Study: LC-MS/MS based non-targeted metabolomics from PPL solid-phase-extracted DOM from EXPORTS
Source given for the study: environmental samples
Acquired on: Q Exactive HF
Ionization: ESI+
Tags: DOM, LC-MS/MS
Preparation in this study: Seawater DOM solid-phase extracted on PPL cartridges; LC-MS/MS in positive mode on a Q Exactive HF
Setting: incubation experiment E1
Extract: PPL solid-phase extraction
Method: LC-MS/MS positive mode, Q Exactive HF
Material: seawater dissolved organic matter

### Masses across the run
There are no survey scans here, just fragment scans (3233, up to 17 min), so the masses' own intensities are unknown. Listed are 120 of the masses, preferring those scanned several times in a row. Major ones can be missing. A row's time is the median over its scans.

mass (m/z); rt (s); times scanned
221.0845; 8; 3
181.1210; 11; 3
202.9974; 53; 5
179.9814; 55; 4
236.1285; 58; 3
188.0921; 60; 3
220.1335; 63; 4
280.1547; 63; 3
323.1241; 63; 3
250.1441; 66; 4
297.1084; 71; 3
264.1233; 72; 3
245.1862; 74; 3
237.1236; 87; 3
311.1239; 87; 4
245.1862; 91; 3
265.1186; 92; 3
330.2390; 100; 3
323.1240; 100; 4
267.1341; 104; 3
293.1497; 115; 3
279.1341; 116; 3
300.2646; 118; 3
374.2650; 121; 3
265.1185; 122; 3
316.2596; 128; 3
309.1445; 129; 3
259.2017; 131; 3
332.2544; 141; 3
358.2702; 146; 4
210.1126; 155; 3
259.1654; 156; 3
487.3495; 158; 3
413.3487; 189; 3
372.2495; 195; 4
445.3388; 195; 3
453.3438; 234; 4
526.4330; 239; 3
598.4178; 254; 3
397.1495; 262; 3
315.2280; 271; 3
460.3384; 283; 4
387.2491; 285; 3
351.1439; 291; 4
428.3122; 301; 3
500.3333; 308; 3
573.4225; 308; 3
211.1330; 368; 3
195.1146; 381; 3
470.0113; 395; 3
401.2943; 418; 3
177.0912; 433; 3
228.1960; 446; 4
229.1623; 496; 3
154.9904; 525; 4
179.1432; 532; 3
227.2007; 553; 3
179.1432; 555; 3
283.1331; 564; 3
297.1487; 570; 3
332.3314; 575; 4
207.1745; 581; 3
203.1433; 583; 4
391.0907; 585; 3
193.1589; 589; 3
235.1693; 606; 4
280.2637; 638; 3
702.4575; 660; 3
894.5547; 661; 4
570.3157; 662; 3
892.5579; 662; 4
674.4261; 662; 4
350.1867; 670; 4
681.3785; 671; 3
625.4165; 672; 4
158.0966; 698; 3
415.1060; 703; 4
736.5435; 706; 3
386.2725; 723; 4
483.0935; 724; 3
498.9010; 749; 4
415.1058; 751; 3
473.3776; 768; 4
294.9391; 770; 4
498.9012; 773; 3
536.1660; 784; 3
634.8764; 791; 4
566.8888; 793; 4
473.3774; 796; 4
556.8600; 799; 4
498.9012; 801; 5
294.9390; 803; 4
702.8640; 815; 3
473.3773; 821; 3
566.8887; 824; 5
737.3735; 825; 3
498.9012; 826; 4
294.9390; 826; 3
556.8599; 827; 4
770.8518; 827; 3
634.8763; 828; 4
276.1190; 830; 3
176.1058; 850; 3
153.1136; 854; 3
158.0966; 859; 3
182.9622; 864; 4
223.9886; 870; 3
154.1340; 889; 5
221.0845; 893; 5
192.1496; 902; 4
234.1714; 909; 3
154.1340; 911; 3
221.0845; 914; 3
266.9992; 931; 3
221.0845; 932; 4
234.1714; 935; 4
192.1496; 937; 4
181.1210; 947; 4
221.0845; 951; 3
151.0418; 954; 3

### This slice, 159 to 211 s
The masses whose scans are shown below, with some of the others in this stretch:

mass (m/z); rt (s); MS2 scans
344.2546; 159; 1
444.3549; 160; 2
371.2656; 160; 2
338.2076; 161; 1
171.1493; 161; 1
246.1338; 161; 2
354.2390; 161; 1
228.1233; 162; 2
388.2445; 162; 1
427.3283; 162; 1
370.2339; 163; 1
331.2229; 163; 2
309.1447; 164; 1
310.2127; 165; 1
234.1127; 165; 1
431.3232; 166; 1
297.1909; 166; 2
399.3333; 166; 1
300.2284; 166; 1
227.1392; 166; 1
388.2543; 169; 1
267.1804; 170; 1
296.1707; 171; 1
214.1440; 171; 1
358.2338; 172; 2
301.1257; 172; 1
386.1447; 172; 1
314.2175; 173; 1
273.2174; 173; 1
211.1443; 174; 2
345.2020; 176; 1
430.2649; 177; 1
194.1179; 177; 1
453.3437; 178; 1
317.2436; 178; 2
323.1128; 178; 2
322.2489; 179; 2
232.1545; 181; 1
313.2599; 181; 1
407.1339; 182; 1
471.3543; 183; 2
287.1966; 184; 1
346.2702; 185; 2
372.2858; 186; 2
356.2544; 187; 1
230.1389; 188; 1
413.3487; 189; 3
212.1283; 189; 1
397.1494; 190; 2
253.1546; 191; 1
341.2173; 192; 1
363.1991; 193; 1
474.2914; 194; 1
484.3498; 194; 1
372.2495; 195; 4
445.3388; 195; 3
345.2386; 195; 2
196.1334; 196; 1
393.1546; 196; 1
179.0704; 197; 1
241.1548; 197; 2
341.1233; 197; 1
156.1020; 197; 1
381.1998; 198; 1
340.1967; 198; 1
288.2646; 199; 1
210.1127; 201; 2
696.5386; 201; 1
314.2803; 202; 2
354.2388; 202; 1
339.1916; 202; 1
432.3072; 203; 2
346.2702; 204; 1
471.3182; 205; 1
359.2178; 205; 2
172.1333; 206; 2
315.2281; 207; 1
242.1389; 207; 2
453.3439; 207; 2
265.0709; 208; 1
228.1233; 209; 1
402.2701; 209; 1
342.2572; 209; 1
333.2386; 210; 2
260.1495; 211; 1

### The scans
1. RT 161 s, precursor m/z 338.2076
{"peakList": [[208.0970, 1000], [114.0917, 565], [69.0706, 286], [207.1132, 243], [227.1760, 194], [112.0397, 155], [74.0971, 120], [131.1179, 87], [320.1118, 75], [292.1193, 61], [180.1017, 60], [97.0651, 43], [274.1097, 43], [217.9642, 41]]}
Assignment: Likely formula C17H27N3O4 ([M+H]+, ion C17H28N3O4+).
Peak assignments:
  227.1760 = C12H23N2O2+ loss of C5H5NO2
  208.0970 = C11H14NO3+ loss of C6H14N2O
  207.1132 = C11H15N2O2+ loss of C6H13NO2
  180.1017 = C10H14NO2+ loss of C7H14N2O2
  131.1179 = C6H15N2O+
  114.0917 = C6H12NO+
  112.0397 = C5H6NO2+
  97.0651 = C6H9O+
  74.0971 = C4H12N+
  69.0706 = C5H9+

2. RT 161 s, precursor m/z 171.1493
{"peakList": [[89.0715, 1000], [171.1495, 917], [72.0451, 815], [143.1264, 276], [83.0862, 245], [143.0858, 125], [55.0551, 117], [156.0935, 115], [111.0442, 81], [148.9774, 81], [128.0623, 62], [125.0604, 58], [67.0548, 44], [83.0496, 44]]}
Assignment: [M+H]+ of C9H18N2O; best candidate, uncertain: 3-Cyclohexyl-1,1-dimethylurea, CN(C)C(=O)NC1CCCCC1.
Structure candidates for C9H18N2O [M+H]+, most likely first:
  62% 3-Cyclohexyl-1,1-dimethylurea, CN(C)C(=O)NC1CCCCC1
  38% something else
Peak assignments:
  171.1495 = C9H19N2O+ (precursor)
  89.0715 = C3H9N2O+ loss of C6H10
  83.0862 = C6H11+ loss of C3H8N2O
  83.0496 = C5H7O+ loss of C4H12N2
  72.0451 = C3H6NO+ loss of C6H13N
  67.0548 = C5H7+ loss of C4H12N2O
  55.0551 = C4H7+ loss of C5H12N2O

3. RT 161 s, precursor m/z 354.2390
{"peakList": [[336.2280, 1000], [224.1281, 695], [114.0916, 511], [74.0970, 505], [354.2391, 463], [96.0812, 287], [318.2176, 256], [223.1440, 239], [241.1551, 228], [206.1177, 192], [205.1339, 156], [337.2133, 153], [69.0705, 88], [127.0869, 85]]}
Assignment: Composition C18H32N3O4+; not identified further.
Peak assignments:
  354.2391 = C18H32N3O4+ (precursor)
  337.2133 = C18H29N2O4+ loss of NH3
  241.1551 = C12H21N2O3+ loss of C6H11NO
  224.1281 = C12H18NO3+ loss of C6H14N2O
  223.1440 = C12H19N2O2+ loss of C6H13NO2
  206.1177 = C12H16NO2+ loss of C6H16N2O2
  205.1339 = C12H17N2O+ loss of C6H15NO3
  127.0869 = C6H11N2O+
  114.0916 = C6H12NO+
  96.0812 = C6H10N+
  74.0970 = C4H12N+
  69.0705 = C5H9+

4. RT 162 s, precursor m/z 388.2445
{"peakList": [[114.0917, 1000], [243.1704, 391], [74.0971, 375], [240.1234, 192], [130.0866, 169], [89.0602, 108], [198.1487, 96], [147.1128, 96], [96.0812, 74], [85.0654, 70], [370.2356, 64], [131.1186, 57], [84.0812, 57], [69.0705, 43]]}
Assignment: Likely formula C18H33N3O6 ([M+H]+, ion C18H34N3O6+).
Peak assignments:
  370.2356 = C18H32N3O5+ loss of H2O
  243.1704 = C12H23N2O3+ loss of C6H11NO3
  240.1234 = C12H18NO4+ loss of C6H16N2O2
  198.1487 = C11H20NO2+ loss of C7H14N2O4
  147.1128 = C6H15N2O2+
  131.1186 = C6H15N2O+
  130.0866 = C6H12NO2+
  114.0917 = C6H12NO+
  96.0812 = C6H10N+
  89.0602 = C4H9O2+
  85.0654 = C5H9O+
  84.0812 = C5H10N+
  74.0971 = C4H12N+
  69.0705 = C5H9+

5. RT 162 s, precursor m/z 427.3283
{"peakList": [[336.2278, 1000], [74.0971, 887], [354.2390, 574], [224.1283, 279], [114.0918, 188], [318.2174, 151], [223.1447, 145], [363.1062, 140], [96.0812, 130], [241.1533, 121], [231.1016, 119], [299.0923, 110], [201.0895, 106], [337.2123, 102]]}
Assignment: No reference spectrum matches. No formula scored well. Small ions: 114.0918 C6H12NO+, 96.0812 C6H10N+, 74.0971 C4H12N+.

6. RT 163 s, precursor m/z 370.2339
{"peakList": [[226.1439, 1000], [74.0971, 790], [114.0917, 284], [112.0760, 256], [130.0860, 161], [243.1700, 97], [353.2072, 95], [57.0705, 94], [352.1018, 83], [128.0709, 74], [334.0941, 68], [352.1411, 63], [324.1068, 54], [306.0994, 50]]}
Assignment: Elutes with scan 4, and together they fit one molecule, C18H33N3O6, as [M+H]+ there and [M+H-H2O]+ here. That would make the ion C18H32N3O5+.
Peak assignments:
  226.1439 = C12H20NO3+ loss of C6H12N2O2
  130.0860 = C6H12NO2+
  128.0709 = C6H10NO2+
  114.0917 = C6H12NO+
  112.0760 = C6H10NO+
  74.0971 = C4H12N+
  57.0705 = C4H9+

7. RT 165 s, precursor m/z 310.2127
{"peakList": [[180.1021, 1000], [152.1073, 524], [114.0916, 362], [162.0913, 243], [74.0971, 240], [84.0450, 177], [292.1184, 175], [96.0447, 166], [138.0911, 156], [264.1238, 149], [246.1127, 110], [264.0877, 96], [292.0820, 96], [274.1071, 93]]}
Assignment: Composition C16H28N3O3+; not identified further.
Peak assignments:
  180.1021 = C10H14NO2+ loss of C6H14N2O
  162.0913 = C10H12NO+ loss of C6H16N2O2
  152.1073 = C9H14NO+ loss of C7H14N2O2
  138.0911 = C8H12NO+ loss of C8H16N2O2
  114.0916 = C6H12NO+ loss of C10H16N2O2
  96.0447 = C5H6NO+
  84.0450 = C4H6NO+
  74.0971 = C4H12N+

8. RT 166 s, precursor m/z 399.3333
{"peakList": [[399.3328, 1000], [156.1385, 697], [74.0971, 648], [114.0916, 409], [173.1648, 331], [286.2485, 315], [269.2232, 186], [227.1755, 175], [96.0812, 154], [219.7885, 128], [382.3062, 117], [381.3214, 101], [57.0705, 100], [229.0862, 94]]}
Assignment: Likely formula C21H42N4O3 ([M+H]+, ion C21H43N4O3+).
Peak assignments:
  399.3328 = C21H43N4O3+ (precursor)
  269.2232 = C15H29N2O2+ loss of C6H14N2O
  227.1755 = C12H23N2O2+ loss of C9H20N2O
  173.1648 = C9H21N2O+
  156.1385 = C9H18NO+
  114.0916 = C6H12NO+
  96.0812 = C6H10N+
  74.0971 = C4H12N+
  57.0705 = C4H9+

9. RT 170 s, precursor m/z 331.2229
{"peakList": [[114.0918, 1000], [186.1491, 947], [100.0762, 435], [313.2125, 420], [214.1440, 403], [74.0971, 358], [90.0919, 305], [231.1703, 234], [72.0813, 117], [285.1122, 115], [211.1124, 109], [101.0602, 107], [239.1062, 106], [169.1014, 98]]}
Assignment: Likely formula C16H30N2O5 ([M+H]+, ion C16H31N2O5+).
Peak assignments:
  313.2125 = C16H29N2O4+ loss of H2O
  231.1703 = C11H23N2O3+ loss of C5H8O2
  214.1440 = C11H20NO3+ loss of C5H11NO2
  186.1491 = C10H20NO2+ loss of C6H11NO3
  169.1014 = C13H13+
  114.0918 = C6H12NO+
  101.0602 = C5H9O2+
  100.0762 = C5H10NO+
  90.0919 = C4H12NO+
  74.0971 = C4H12N+
  72.0813 = C4H10N+

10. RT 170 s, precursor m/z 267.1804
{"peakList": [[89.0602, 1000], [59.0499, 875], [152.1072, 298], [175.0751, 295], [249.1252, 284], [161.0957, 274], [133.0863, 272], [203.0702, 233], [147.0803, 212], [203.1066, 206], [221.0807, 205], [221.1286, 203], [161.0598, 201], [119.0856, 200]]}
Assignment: Likely formula C12H26O6 ([M+H]+, ion C12H27O6+).

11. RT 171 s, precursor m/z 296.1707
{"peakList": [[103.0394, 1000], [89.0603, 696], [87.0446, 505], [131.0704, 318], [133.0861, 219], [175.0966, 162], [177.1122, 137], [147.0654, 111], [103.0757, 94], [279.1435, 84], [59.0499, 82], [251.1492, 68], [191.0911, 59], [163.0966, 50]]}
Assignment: [M+NH4]+ of C12H22O7; best candidate, uncertain: 1,4,7,10,13,16-hexaoxacyclooctadecan-2-one, O=C1COCCOCCOCCOCCOCCO1.
Structure candidates for C12H22O7 [M+NH4]+, most likely first:
  65% 1,4,7,10,13,16-hexaoxacyclooctadecan-2-one, O=C1COCCOCCOCCOCCOCCO1
  35% something else
Peak assignments:
  251.1492 = C11H23O6+ loss of CH3NO
  191.0911 = C8H15O5+ loss of C4H11NO2
  177.1122 = C8H17O4+ loss of C4H9NO3
  175.0966 = C8H15O4+ loss of C4H11NO3
  163.0966 = C7H15O4+ loss of C5H11NO3
  147.0654 = C6H11O4+ loss of C6H15NO3
  133.0861 = C6H13O3+ loss of C6H13NO4
  131.0704 = C6H11O3+ loss of C6H15NO4
  103.0757 = C5H11O2+ loss of C7H15NO5
  103.0394 = C4H7O3+ loss of C8H19NO4
  89.0603 = C4H9O2+
  87.0446 = C4H7O2+
  59.0499 = C3H7O+

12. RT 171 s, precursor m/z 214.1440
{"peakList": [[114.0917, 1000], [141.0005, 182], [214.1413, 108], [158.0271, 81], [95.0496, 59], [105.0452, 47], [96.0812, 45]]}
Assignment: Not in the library, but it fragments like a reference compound (CCCCC(=O)NCCCCCC(=O)O) offset by -2.0157 = -H2. 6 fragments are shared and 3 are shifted. Ion C11H20NO3+, neutral C11H19NO3. Reads as two fewer hydrogens (one more ring or double bond). Treat the relationship as a lead only.
Peak assignments:
  114.0917 = C6H12NO+ loss of C5H8O2
  96.0812 = C6H10N+ loss of C5H10O3
  95.0496 = C6H7O+ loss of C5H13NO2

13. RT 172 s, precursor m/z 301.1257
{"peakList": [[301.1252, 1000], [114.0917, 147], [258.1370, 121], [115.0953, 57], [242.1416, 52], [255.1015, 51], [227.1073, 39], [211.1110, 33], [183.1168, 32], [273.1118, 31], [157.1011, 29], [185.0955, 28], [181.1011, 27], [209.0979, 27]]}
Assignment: Comes out with scan 11, and together they fit one molecule, C12H22O7, as [M+NH4]+ there and [M+Na]+ here. That would make the ion C12H22NaO7+.

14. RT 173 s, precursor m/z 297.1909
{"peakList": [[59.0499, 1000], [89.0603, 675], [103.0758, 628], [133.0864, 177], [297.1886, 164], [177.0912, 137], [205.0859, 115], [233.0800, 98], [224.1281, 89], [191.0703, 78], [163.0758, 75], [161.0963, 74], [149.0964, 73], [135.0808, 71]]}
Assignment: Likely formula C13H28O7 ([M+H]+, ion C13H29O7+).
Structure candidates for C13H28O7 [M+H]+, most likely first:
  50% hexaethylene glycol monomethyl ether, COCCOCCOCCOCCOCCOCCO
  50% something else
Peak assignments:
  297.1886 = C13H29O7+ (precursor)
  163.0758 = C10H11O2+
  161.0963 = C11H13O+
  149.0964 = C10H13O+
  135.0808 = C9H11O+
  133.0864 = C6H13O3+ loss of C7H16O4
  103.0758 = C5H11O2+ loss of C8H18O5
  89.0603 = C4H9O2+
  59.0499 = C3H7O+

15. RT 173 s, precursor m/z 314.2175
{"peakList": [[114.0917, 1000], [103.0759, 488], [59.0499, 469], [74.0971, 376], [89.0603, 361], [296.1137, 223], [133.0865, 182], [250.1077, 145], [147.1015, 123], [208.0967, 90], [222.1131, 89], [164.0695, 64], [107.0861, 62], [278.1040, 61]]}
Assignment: Composition C13H32NO7+; not identified further. This ion alone may not settle the call.
Peak assignments:
  147.1015 = C7H15O3+
  133.0865 = C6H13O3+
  107.0861 = C8H11+
  103.0759 = C5H11O2+
  89.0603 = C4H9O2+
  59.0499 = C3H7O+

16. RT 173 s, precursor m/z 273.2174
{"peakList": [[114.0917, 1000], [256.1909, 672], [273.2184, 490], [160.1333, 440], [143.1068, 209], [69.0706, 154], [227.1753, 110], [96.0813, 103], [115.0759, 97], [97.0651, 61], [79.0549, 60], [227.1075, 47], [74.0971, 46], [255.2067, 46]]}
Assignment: Likely formula C14H28N2O3 ([M+H]+, ion C14H29N2O3+).
Structure candidates for C14H28N2O3 [M+H]+, most likely first:
  50% ethyl 6-(6-aminohexanoylamino)hexanoate, CCOC(=O)CCCCCNC(=O)CCCCCN
  50% something else
Peak assignments:
  273.2184 = C14H29N2O3+ (precursor)
  256.1909 = C14H26NO3+ loss of NH3
  255.2067 = C14H27N2O2+ loss of H2O
  227.1753 = C12H23N2O2+ loss of C2H6O
  160.1333 = C8H18NO2+ loss of C6H11NO
  143.1068 = C8H15O2+ loss of C6H14N2O
  115.0759 = C6H11O2+ loss of C8H18N2O
  114.0917 = C6H12NO+ loss of C8H17NO2
  97.0651 = C6H9O+ loss of C8H20N2O2
  96.0813 = C6H10N+ loss of C8H19NO3
  79.0549 = C6H7+
  74.0971 = C4H12N+ loss of C10H17NO3
  69.0706 = C5H9+

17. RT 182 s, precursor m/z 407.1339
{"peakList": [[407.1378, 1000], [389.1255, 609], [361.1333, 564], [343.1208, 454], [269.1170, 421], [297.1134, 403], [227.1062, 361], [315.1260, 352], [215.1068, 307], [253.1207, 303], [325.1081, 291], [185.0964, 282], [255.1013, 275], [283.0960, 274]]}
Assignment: Composition C20H23O9+; not identified further.
Peak assignments:
  407.1378 = C20H23O9+ (precursor)
  389.1255 = C20H21O8+ loss of H2O
  325.1081 = C19H17O5+
  297.1134 = C18H17O4+ loss of C2H6O5
  215.1068 = C14H15O2+ loss of C6H8O7
  185.0964 = C13H13O+

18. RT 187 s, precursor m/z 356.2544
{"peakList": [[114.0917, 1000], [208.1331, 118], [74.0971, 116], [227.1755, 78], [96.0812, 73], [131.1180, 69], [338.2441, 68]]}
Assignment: Likely formula C18H33N3O4 ([M+H]+, ion C18H34N3O4+).
Peak assignments:
  338.2441 = C18H32N3O3+ loss of H2O
  227.1755 = C12H23N2O2+ loss of C6H11NO2
  208.1331 = C12H18NO2+ loss of C6H16N2O2
  131.1180 = C6H15N2O+
  114.0917 = C6H12NO+
  96.0812 = C6H10N+
  74.0971 = C4H12N+

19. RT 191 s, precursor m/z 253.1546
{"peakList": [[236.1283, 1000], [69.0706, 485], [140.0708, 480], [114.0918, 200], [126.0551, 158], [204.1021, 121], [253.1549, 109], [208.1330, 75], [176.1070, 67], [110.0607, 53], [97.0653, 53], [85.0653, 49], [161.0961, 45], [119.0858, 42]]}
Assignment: Tentative composition C13H21N2O3+.
Peak assignments:
  253.1549 = C13H21N2O3+ (precursor)
  236.1283 = C13H18NO3+ loss of NH3
  208.1330 = C12H18NO2+ loss of CH3NO
  204.1021 = C12H14NO2+
  176.1070 = C11H14NO+ loss of C2H7NO2
  161.0961 = C11H13O+ loss of C2H8N2O2
  140.0708 = C7H10NO2+ loss of C6H11NO
  126.0551 = C6H8NO2+ loss of C7H13NO
  119.0858 = C9H11+ loss of C4H10N2O3
  114.0918 = C6H12NO+ loss of C7H9NO2
  110.0607 = C6H8NO+ loss of C7H13NO2
  97.0653 = C6H9O+ loss of C7H12N2O2
  85.0653 = C5H9O+ loss of C8H12N2O2
  69.0706 = C5H9+ loss of C8H12N2O3

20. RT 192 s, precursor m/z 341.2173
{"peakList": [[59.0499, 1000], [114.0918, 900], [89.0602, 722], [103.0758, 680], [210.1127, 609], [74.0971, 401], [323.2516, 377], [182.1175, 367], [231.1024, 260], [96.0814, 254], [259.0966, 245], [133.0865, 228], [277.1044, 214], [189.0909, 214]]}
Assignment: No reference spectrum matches. No formula scored well. Small ions: 133.0865 C6H13O3+, 114.0918 C6H12NO+, 103.0758 C5H11O2+, 96.0814 C6H10N+, 89.0602 C4H9O2+, 74.0971 C4H12N+, 59.0499 C3H7O+.

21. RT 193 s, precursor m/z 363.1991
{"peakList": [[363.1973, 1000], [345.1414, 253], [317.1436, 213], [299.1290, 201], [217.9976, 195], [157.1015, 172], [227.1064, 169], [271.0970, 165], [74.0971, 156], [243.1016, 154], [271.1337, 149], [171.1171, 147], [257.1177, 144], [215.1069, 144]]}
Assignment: Probably not a sample metabolite as such: calcium adduct ion, CaC15H35N2O3S+.

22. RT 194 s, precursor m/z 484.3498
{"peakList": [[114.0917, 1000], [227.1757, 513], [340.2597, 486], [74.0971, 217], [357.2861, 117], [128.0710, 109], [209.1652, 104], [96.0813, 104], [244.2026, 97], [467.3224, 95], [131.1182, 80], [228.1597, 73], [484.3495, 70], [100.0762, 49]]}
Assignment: Likely formula C24H45N5O5 ([M+H]+, ion C24H46N5O5+).
Structure candidates for C24H45N5O5 [M+H]+, most likely first:
  19% NC(=O)CCCCCNC(=O)CCCCCNC(=O)CCCCCNC(=O)CCCCC(N)=O (in silico)
  81% something else
Peak assignments:
  484.3495 = C24H46N5O5+ (precursor)
  340.2597 = C18H34N3O3+ loss of C6H12N2O2
  244.2026 = C12H26N3O2+
  228.1597 = C12H22NO3+
  227.1757 = C12H23N2O2+
  209.1652 = C12H21N2O+
  131.1182 = C6H15N2O+
  128.0710 = C6H10NO2+
  114.0917 = C6H12NO+
  100.0762 = C5H10NO+
  96.0813 = C6H10N+
  74.0971 = C4H12N+

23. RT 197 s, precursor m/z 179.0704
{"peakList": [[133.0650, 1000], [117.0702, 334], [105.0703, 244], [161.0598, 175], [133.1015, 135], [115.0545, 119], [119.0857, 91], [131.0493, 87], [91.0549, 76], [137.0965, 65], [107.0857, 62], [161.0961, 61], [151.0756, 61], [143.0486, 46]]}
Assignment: Composition C10H11O3+; not identified further.
Peak assignments:
  161.0598 = C10H9O2+ loss of H2O
  151.0756 = C9H11O2+ loss of CO
  133.0650 = C9H9O+ loss of CH2O2
  131.0493 = C9H7O+ loss of CH4O2
  117.0702 = C9H9+ loss of CH2O3
  115.0545 = C9H7+ loss of CH2O2 + H2O
  107.0857 = C8H11+ loss of C2O3
  105.0703 = C8H9+ loss of C2H2O3
  91.0549 = C7H7+ loss of C3H4O3

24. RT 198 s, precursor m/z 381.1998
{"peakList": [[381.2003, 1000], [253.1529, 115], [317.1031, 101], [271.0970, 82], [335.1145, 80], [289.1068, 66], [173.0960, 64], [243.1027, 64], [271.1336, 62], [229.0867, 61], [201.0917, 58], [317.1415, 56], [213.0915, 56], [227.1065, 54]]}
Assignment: Likely formula C17H30N2O6 ([M+Na]+, ion C17H30N2NaO6+). Class: Carboxylic acids and derivatives. This ion alone may not settle the call.
Peak assignments:
  381.2003 = C17H30N2NaO6+ (precursor)
  253.1529 = C11H22N2NaO3+ loss of C6H8O3
  243.1027 = C15H15O3+
  229.0867 = C14H13O3+
  213.0915 = C14H13O2+
  201.0917 = C13H13O2+
  173.0960 = C12H13O+

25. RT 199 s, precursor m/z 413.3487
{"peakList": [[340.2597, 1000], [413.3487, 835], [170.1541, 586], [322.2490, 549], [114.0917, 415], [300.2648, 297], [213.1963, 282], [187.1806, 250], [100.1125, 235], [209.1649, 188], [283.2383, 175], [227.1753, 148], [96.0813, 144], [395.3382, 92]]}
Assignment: Likely formula C22H44N4O3 ([M+H]+, ion C22H45N4O3+).
Peak assignments:
  413.3487 = C22H45N4O3+ (precursor)
  395.3382 = C22H43N4O2+ loss of H2O
  340.2597 = C18H34N3O3+ loss of C4H11N
  300.2648 = C16H34N3O2+ loss of C6H11NO
  283.2383 = C16H31N2O2+ loss of C6H14N2O
  227.1753 = C12H23N2O2+ loss of C10H22N2O
  213.1963 = C12H25N2O+
  209.1649 = C12H21N2O+
  187.1806 = C10H23N2O+
  170.1541 = C10H20NO+
  114.0917 = C6H12NO+
  100.1125 = C6H14N+
  96.0813 = C6H10N+

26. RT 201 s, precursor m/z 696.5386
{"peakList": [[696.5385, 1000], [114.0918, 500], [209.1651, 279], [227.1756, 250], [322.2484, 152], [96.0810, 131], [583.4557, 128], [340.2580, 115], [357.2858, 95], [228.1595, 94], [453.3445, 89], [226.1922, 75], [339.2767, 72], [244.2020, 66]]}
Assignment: Likely formula C36H69N7O6 ([M+H]+, ion C36H70N7O6+).
Structure candidates, most likely first:
  19% NCCCCCC(=O)NCCCCCC(=O)NCCCCCC(=O)NCCCCCC(=O)NCCCCCC(=O)NCCCCCC(N)=O as [M+H]+ (in silico)
  3% O=C1CCCCCNC(=O)CCCCCNC(=O)CCCCCNC(=O)CCCCCNC(=O)CCCCCNC(=O)CCCCCN1 as [M+NH4]+
  78% something else
Peak assignments:
  696.5385 = C36H70N7O6+ (precursor)
  583.4557 = C30H59N6O5+ loss of C6H11NO
  453.3445 = C24H45N4O4+
  339.2767 = C18H35N4O2+
  244.2020 = C12H26N3O2+
  228.1595 = C12H22NO3+
  227.1756 = C12H23N2O2+
  226.1922 = C12H24N3O+
  209.1651 = C12H21N2O+
  114.0918 = C6H12NO+
  96.0810 = C6H10N+

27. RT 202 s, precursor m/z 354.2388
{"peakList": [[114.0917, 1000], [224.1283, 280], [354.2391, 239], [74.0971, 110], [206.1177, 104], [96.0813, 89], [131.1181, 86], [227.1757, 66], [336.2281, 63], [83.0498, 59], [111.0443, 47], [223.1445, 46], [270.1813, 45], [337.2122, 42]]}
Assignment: Composition C18H32N3O4+; not identified further.
Peak assignments:
  354.2391 = C18H32N3O4+ (precursor)
  270.1813 = C13H24N3O3+ loss of C5H8O
  227.1757 = C12H23N2O2+ loss of C6H9NO2
  224.1283 = C12H18NO3+ loss of C6H14N2O
  223.1445 = C12H19N2O2+ loss of C6H13NO2
  206.1177 = C12H16NO2+ loss of C6H16N2O2
  131.1181 = C6H15N2O+
  114.0917 = C6H12NO+
  111.0443 = C6H7O2+
  96.0813 = C6H10N+
  83.0498 = C5H7O+
  74.0971 = C4H12N+

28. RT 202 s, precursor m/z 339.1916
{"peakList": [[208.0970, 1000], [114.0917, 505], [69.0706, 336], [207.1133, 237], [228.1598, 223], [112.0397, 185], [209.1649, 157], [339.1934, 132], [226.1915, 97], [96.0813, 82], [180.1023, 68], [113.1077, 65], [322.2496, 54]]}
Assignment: Likely formula C17H26N2O5 ([M+H]+, ion C17H27N2O5+).
Structure candidates for C17H26N2O5 [M+H]+, most likely first:
  12% O=C(O)CCCCCNC(=O)CCCCCNC(=O)c1ccco1 (in silico)
  88% something else
Peak assignments:
  339.1934 = C17H27N2O5+ (precursor)
  228.1598 = C12H22NO3+ loss of C5H5NO2
  209.1649 = C12H21N2O+ loss of C5H6O4
  208.0970 = C11H14NO3+ loss of C6H13NO2
  207.1133 = C11H15N2O2+ loss of C6H12O3
  180.1023 = C10H14NO2+ loss of C7H13NO3
  114.0917 = C6H12NO+
  113.1077 = C6H13N2+
  112.0397 = C5H6NO2+
  96.0813 = C6H10N+
  69.0706 = C5H9+

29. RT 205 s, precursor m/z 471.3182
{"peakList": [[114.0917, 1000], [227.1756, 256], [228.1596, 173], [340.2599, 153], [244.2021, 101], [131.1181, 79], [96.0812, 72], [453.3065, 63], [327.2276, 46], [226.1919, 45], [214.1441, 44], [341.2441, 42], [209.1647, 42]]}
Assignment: Likely formula C23H42N4O6 ([M+H]+, ion C23H43N4O6+). Class: Fatty Acyls.
Structure candidates for C23H42N4O6 [M+H]+, most likely first:
  10% NC(=O)CCCCCNC(=O)CCCCCNC(=O)CCCCCNC(=O)CCCC(=O)O (in silico)
  90% something else
Peak assignments:
  341.2441 = C18H33N2O4+ loss of C5H10N2O2
  340.2599 = C18H34N3O3+ loss of C5H9NO3
  244.2021 = C12H26N3O2+
  228.1596 = C12H22NO3+
  227.1756 = C12H23N2O2+
  226.1919 = C12H24N3O+
  214.1441 = C11H20NO3+
  209.1647 = C12H21N2O+
  131.1181 = C6H15N2O+
  114.0917 = C6H12NO+
  96.0812 = C6H10N+

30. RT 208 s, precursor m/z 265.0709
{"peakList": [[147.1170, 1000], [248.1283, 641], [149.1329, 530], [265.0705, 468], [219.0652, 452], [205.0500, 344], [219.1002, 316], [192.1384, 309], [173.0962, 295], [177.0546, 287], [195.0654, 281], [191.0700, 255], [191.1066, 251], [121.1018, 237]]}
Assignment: Tentative composition C13H13O6+.

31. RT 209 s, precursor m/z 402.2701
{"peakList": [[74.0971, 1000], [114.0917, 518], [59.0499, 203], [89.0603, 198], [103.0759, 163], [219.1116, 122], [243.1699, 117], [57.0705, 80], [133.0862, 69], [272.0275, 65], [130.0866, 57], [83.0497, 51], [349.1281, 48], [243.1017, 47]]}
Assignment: Composition C17H40NO9+; not identified further.
Peak assignments:
  133.0862 = C6H13O3+
  103.0759 = C5H11O2+
  89.0603 = C4H9O2+
  83.0497 = C5H7O+
  59.0499 = C3H7O+
  57.0705 = C4H9+

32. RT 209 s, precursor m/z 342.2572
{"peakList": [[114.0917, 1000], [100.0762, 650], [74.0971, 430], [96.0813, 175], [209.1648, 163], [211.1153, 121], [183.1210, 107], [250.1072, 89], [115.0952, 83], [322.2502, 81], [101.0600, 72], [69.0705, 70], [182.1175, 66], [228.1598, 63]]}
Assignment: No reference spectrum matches. No formula scored well. Small ions: 114.0917 C6H12NO+, 101.0600 C5H9O2+, 100.0762 C5H10NO+, 96.0813 C6H10N+, 74.0971 C4H12N+, 69.0705 C5H9+.

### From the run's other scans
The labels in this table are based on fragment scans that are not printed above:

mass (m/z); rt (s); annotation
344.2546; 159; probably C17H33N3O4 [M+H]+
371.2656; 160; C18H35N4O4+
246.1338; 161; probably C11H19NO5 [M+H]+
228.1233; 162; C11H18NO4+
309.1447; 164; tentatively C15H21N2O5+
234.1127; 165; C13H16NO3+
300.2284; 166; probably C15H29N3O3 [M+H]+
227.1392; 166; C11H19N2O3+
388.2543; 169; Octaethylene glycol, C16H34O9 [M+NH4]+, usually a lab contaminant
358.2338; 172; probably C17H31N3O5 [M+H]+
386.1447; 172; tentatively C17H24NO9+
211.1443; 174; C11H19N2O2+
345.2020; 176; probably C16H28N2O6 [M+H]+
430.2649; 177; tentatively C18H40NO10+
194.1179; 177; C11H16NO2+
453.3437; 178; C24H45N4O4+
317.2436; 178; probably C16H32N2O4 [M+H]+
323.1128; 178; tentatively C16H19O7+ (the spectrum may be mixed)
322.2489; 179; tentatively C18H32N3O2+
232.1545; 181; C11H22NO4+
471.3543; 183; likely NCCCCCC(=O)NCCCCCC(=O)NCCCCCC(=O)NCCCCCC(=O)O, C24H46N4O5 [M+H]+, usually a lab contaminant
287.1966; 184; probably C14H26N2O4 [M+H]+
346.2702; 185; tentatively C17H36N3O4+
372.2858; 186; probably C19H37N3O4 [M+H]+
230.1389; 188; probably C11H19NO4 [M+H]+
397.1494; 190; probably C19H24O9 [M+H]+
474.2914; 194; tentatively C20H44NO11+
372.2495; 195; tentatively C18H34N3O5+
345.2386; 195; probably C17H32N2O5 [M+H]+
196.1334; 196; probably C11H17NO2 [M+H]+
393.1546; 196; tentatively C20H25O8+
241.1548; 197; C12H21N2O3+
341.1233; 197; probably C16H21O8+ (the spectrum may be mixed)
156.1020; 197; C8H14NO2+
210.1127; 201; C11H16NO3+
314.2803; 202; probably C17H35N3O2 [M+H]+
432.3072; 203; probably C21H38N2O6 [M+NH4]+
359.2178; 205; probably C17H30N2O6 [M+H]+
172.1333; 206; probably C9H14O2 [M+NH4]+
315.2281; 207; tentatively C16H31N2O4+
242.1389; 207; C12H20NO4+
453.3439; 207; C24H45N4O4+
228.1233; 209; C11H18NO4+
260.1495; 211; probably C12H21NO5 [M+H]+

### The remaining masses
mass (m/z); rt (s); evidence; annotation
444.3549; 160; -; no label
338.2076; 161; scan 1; probably C17H27N3O4 [M+H]+
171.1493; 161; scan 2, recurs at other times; tentatively 3-Cyclohexyl-1,1-dimethylurea, C9H18N2O [M+H]+ (perhaps background, or a peak's tail)
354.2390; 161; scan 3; C18H32N3O4+
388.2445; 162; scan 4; probably C18H33N3O6 [M+H]+
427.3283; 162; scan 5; no label
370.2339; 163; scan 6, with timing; probably [M+H-H2O]+ of the molecule that gives 388.2445 (C18H33N3O6)
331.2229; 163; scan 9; probably C16H30N2O5 [M+H]+
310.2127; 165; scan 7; C16H28N3O3+
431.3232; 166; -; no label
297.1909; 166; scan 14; probably C13H28O7 [M+H]+
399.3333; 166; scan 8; probably C21H42N4O3 [M+H]+
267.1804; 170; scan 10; probably C12H26O6 [M+H]+
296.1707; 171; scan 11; tentatively 1,4,7,10,13,16-hexaoxacyclooctadecan-2-one, C12H22O7 [M+NH4]+, usually a lab contaminant
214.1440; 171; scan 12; C11H20NO3+
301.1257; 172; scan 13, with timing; probably [M+Na]+ of the molecule that gives 296.1707 (tentatively 1,4,7,10,13,16-hexaoxacyclooctadecan-2-one), usually a lab contaminant
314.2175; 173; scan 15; probably C13H32NO7+
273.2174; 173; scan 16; probably C14H28N2O3 [M+H]+
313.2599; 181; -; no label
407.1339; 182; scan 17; C20H23O9+
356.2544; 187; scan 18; probably C18H33N3O4 [M+H]+
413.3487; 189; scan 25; probably C22H44N4O3 [M+H]+
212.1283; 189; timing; probably [M+H-H2O]+ of the molecule that gives 230.1389 (C11H19NO4)
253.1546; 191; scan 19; tentatively C13H21N2O3+
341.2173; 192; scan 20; no label
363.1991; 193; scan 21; probably a calcium adduct ion
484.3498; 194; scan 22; probably C24H45N5O5 [M+H]+
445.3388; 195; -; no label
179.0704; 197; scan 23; C10H11O3+
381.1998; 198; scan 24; probably C17H30N2O6 [M+Na]+
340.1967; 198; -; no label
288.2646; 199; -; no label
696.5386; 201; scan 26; probably C36H69N7O6 [M+H]+
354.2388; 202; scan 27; C18H32N3O4+
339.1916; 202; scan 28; probably C17H26N2O5 [M+H]+
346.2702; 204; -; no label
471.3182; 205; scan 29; probably C23H42N4O6 [M+H]+
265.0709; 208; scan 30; tentatively C13H13O6+
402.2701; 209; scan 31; C17H40NO9+
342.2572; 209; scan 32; no label
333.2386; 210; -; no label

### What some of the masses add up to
- At 162 s, 2 masses probably come from one molecule, C18H33N3O6: 388.2445 [M+H]+ and 370.2339 [M+H-H2O]+.
- At 171 s, 2 masses probably come from one molecule, tentatively 1,4,7,10,13,16-hexaoxacyclooctadecan-2-one (C12H22O7), usually a lab contaminant: 296.1707 [M+NH4]+ and 301.1257 [M+Na]+.
- At 188 s, 2 masses probably come from one molecule, C11H19NO4: 230.1389 [M+H]+ and 212.1283 [M+H-H2O]+.